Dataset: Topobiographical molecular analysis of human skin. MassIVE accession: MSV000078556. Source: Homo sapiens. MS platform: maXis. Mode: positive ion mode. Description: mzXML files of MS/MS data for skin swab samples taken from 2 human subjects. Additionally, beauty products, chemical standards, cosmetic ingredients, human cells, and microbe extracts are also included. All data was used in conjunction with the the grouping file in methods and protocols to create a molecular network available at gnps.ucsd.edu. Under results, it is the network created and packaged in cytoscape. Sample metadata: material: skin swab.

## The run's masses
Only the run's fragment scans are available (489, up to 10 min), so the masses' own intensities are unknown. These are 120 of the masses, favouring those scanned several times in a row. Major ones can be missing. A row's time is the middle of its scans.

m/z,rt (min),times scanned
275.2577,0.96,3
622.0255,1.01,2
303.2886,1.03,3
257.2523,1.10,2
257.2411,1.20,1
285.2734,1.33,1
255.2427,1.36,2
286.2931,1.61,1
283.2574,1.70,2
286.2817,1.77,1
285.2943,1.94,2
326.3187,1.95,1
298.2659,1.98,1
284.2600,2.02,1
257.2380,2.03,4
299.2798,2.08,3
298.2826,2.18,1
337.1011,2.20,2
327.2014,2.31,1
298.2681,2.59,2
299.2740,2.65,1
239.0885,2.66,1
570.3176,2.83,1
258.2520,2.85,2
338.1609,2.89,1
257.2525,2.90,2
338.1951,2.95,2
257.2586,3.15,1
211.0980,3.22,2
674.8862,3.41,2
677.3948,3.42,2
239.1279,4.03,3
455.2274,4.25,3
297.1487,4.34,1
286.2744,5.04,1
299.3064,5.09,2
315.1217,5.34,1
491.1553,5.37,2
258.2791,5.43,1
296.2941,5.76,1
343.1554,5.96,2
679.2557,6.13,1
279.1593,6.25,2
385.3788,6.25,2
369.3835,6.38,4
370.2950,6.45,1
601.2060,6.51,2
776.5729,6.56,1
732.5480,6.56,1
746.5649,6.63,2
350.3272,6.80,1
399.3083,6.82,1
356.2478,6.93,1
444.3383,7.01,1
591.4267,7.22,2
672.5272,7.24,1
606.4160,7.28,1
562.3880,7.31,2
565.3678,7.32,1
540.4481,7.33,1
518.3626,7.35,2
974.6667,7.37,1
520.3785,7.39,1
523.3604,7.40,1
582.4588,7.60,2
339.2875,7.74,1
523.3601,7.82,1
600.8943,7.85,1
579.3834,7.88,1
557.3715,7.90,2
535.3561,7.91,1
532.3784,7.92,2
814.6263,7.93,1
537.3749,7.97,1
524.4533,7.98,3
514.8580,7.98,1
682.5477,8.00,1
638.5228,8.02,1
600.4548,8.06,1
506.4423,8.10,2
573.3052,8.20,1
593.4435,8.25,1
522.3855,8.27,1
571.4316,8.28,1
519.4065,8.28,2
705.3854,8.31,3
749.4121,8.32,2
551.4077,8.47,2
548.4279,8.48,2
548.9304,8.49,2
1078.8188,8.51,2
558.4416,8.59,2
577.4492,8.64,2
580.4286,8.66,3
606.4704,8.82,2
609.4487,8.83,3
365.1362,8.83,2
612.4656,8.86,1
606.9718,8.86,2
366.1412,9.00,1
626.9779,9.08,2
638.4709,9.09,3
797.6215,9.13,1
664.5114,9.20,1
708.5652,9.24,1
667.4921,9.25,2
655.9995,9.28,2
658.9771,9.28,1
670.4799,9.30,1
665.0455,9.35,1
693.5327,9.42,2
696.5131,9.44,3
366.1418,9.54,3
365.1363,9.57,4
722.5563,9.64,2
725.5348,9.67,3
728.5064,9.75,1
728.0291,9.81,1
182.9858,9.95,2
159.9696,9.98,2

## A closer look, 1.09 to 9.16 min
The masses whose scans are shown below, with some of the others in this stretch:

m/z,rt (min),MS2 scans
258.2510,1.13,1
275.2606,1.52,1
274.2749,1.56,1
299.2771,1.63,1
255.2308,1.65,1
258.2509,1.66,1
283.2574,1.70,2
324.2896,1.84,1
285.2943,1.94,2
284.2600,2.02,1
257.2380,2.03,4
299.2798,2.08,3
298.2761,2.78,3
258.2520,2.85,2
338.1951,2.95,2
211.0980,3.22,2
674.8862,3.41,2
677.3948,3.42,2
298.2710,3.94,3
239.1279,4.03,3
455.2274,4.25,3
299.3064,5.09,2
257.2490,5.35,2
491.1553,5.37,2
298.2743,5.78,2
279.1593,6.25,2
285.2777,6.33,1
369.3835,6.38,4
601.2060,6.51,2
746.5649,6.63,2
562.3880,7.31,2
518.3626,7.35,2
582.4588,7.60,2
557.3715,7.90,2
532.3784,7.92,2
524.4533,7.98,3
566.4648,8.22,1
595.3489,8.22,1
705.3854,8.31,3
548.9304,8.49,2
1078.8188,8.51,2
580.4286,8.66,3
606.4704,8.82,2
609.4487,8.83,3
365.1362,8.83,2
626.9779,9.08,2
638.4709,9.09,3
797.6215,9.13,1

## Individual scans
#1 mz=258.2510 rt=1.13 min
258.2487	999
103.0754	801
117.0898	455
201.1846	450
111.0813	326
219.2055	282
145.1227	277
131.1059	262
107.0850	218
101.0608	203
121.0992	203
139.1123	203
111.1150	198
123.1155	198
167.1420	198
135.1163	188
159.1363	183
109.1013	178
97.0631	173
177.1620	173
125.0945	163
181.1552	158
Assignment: Best ion formula, uncertain: C16H33O2+. What was isolated is the M+1 isotope of that ion. Estimated probability 0.70.

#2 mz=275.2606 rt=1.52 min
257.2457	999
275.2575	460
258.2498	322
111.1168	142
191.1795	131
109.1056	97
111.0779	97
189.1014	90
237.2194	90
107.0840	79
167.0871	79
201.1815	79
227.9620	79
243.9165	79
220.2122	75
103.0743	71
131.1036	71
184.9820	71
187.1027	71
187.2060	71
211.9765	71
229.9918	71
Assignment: Best ion formula, uncertain: C16H35O3+. A better scan would help confirm this. Estimated probability 0.69.
Peaks:
  103.0743 C5H11O2+
  107.0840 C8H11+
  111.0779 C7H11O+
  111.1168 C8H15+
  187.2060 C12H27O+ loss of C4H8O2
  191.1795 C14H23+
  201.1815 C12H25O2+ loss of C4H10O
  257.2457 C16H33O2+ loss of H2O
  275.2575 C16H35O3+ precursor

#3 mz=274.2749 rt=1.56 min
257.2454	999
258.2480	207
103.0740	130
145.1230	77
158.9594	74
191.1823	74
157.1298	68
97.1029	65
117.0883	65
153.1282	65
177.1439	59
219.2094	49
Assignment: Best ion formula, uncertain: C16H36NO2+. Estimated probability 0.71.
Peaks:
  103.0740 C5H11O2+
  145.1230 C8H17O2+
  257.2454 C16H33O2+ loss of NH3

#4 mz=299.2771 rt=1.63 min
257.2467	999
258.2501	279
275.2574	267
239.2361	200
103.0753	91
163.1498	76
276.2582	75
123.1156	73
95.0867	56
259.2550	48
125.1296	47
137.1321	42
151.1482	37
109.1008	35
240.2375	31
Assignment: Best ion formula, uncertain: C18H36NO2+. What was isolated is the M+1 isotope of that ion. Estimated probability 0.79.

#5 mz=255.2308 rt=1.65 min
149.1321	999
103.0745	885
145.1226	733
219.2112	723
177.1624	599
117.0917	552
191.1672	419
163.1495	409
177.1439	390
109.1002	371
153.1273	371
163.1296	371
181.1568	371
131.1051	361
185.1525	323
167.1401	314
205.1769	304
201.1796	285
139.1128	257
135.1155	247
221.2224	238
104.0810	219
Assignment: Best ion formula, uncertain: C16H31O2+. Estimated probability 0.85.
Peaks:
  103.0745 C5H11O2+
  109.1002 C8H13+
  117.0917 C6H13O2+
  131.1051 C7H15O2+
  135.1155 C10H15+
  139.1128 C9H15O+
  145.1226 C8H17O2+
  153.1273 C10H17O+
  167.1401 C11H19O+ loss of C5H12O
  177.1624 C13H21+
  181.1568 C12H21O+ loss of C4H10O
  185.1525 C11H21O2+ loss of C5H10
  219.2112 C16H27+ loss of 2 H2O

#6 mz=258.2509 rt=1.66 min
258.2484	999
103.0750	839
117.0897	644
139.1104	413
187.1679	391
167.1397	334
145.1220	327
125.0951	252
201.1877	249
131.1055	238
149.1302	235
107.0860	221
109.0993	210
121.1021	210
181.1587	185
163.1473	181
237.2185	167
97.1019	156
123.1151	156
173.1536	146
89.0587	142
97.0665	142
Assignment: Best ion formula, uncertain: C16H33O2+. What was isolated is the M+1 isotope of that ion. Estimated probability 0.56.

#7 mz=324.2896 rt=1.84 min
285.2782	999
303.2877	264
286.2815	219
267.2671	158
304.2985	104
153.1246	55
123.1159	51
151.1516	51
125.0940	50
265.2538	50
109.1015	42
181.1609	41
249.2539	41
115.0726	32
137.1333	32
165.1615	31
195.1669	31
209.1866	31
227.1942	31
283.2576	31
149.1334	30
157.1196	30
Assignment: Best ion formula, uncertain: C20H38NO2+. Estimated probability 0.83.
Peaks:
  109.1015 C8H13+
  123.1159 C9H15+
  125.0940 C8H13O+
  249.2539 C18H33+ loss of C2H5NO2
  265.2538 C18H33O+ loss of C2H5NO
  267.2671 C18H35O+ loss of C2H3NO
  285.2782 C18H37O2+ loss of C2HN

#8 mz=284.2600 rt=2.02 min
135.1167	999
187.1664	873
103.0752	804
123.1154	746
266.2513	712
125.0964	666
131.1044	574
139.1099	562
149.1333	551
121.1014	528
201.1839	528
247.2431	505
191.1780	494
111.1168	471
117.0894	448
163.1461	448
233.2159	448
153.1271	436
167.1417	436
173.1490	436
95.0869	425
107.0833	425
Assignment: Best ion formula, uncertain: C17H34NO2+. Estimated probability 0.81.
Peaks:
  103.0752 C5H11O2+
  107.0833 C8H11+
  111.1168 C8H15+
  117.0894 C6H13O2+
  121.1014 C9H13+
  123.1154 C9H15+
  125.0964 C8H13O+
  131.1044 C7H15O2+
  135.1167 C10H15+
  139.1099 C9H15O+
  149.1333 C11H17+
  153.1271 C10H17O+
  167.1417 C11H19O+
  187.1664 C11H23O2+ loss of C6H11N
  191.1780 C14H23+
  201.1839 C12H25O2+ loss of C5H9N

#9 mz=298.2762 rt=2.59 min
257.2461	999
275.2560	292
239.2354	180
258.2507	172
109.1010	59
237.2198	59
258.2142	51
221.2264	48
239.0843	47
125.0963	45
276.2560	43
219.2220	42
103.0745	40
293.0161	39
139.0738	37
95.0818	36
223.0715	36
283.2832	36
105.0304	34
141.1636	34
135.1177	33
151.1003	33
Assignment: Best ion formula, uncertain: C18H36NO2+. A better scan would help confirm this. Estimated probability 0.72.
Peaks:
  103.0745 C5H11O2+
  109.1010 C8H13+
  125.0963 C8H13O+
  221.2264 C16H29+ loss of C2H7NO2
  237.2198 C16H29O+ loss of C2H7NO
  239.2354 C16H31O+ loss of C2H5NO
  257.2461 C16H33O2+ loss of C2H3N

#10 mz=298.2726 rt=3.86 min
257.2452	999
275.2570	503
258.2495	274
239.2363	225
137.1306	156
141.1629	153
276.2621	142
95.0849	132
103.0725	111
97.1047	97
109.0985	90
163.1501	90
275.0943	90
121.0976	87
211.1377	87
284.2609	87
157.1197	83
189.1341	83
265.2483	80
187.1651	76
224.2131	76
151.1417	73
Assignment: Best ion formula, uncertain: C18H36NO2+. Estimated probability 0.85.
Peaks:
  95.0849 C7H11+
  137.1306 C10H17+
  141.1629 C10H21+
  157.1197 C9H17O2+
  239.2363 C16H31O+ loss of C2H5NO
  257.2452 C16H33O2+ loss of C2H3N

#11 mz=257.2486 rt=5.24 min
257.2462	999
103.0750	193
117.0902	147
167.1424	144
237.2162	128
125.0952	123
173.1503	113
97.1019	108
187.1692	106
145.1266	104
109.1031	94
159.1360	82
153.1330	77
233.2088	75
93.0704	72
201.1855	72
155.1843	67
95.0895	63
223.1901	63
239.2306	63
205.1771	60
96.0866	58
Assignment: C16H33O2+; most likely C16H32O2 as [M+H]+. No structure assigned.

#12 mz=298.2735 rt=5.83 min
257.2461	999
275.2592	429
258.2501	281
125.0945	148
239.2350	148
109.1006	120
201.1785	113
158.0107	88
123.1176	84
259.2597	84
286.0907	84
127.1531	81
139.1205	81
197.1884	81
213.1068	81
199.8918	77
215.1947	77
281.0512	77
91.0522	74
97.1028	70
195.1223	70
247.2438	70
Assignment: Best ion formula, uncertain: C18H36NO2+. Estimated probability 0.85.
Peaks:
  91.0522 C7H7+
  109.1006 C8H13+
  123.1176 C9H15+
  125.0945 C8H13O+
  197.1884 C13H25O+
  239.2350 C16H31O+ loss of C2H5NO
  257.2461 C16H33O2+ loss of C2H3N
  259.2597 C16H35O2+ loss of C2HN

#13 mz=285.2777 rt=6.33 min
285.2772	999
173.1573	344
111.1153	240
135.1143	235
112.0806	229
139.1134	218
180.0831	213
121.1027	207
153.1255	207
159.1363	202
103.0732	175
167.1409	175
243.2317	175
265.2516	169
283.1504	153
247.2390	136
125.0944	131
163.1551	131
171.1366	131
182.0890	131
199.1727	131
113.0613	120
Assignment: Best ion formula, uncertain: C18H37O2+.

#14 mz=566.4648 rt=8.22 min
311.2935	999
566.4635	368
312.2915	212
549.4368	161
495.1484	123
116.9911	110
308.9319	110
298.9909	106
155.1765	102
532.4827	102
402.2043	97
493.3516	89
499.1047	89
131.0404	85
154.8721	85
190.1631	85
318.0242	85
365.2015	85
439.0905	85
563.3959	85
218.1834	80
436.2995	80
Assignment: [M+NH4]+ of C30H60O8; a weak lead is CCCCCCCCCCCCCCCCCC(=O)OCCOCCOCCOCCOCCOCCO or something close to it. Estimated probability 0.65. Class: Fatty Acyls. A better scan would help confirm this.
Peaks:
  311.2935 C20H39O2+
  549.4368 C30H61O8+ loss of NH3
  566.4635 C30H64NO8+ precursor

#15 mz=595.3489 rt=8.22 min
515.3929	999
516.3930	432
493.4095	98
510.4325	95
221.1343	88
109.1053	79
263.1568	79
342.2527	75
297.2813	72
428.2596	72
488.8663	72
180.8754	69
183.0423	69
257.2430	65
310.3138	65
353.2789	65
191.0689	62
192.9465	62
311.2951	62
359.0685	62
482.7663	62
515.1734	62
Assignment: [M+Na]+ of C27H56O10S; a weak lead is CCCCCCCCCCCCCCCOCCOCCOCCOCCOCCOCCOS(=O)(=O)O or something close to it. Another ion of the same compound would help confirm this. Estimated probability 0.58.
Peaks:
  257.2430 C16H33O2+
  311.2951 C20H39O2+
  353.2789 C20H42NaOS+
  515.3929 C27H56NaO7+ loss of SO3

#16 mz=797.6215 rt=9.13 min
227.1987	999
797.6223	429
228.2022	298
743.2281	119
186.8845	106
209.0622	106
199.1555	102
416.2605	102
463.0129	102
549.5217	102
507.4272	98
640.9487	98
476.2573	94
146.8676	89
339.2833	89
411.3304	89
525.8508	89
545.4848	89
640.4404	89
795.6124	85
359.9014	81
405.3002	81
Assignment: Best ion formula, uncertain: C42H86NO12+. What was isolated is the M+1 isotope of that ion. Estimated probability 0.63.

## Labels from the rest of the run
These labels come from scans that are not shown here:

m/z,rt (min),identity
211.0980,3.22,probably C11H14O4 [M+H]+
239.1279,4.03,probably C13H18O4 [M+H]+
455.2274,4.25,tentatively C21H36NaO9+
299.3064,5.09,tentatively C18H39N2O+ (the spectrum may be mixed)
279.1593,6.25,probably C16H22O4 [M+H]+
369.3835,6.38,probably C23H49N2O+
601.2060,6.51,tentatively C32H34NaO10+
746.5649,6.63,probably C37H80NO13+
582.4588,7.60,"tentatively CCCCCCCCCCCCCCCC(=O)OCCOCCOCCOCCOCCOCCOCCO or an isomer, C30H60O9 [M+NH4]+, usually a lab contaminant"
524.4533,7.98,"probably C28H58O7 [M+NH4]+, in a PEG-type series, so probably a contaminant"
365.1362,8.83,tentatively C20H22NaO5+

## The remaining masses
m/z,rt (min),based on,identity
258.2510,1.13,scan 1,perhaps an isotope peak of C16H33O2+
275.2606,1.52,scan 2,tentatively C16H35O3+
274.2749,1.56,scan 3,tentatively C16H36NO2+
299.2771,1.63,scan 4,perhaps an isotope peak of C18H36NO2+
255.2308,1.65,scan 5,tentatively C16H31O2+
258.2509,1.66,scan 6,perhaps an isotope peak of C16H33O2+
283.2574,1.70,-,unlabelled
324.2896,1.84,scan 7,tentatively C20H38NO2+
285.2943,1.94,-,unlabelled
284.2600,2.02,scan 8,tentatively C17H34NO2+
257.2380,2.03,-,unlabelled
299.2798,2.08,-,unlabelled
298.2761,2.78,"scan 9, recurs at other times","tentatively C18H36NO2+ (perhaps background, or a peak's tail)"
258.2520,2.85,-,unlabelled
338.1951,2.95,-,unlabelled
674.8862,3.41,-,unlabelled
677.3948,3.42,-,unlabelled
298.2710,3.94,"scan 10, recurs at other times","tentatively C18H36NO2+ (perhaps background, or a peak's tail)"
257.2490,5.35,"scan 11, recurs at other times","probably C16H32O2 [M+H]+ (perhaps background, or a peak's tail)"
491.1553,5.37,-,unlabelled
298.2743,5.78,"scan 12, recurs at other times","tentatively C18H36NO2+ (perhaps background, or a peak's tail)"
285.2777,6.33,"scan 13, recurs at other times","tentatively C18H37O2+ (perhaps background, or a peak's tail)"
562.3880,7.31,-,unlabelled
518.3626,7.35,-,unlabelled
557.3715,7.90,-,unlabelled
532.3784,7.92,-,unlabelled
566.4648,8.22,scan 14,"tentatively CCCCCCCCCCCCCCCCCC(=O)OCCOCCOCCOCCOCCOCCO or an isomer, C30H60O8 [M+NH4]+, usually a lab contaminant"
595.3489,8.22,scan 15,"tentatively CCCCCCCCCCCCCCCOCCOCCOCCOCCOCCOCCOS(=O)(=O)O or an isomer, C27H56O10S [M+Na]+, usually a lab contaminant"
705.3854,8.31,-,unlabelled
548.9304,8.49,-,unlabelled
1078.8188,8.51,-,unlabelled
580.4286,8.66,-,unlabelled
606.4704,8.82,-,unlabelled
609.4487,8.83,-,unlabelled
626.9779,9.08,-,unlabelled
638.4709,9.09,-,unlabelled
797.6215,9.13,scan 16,perhaps an isotope peak of C42H86NO12+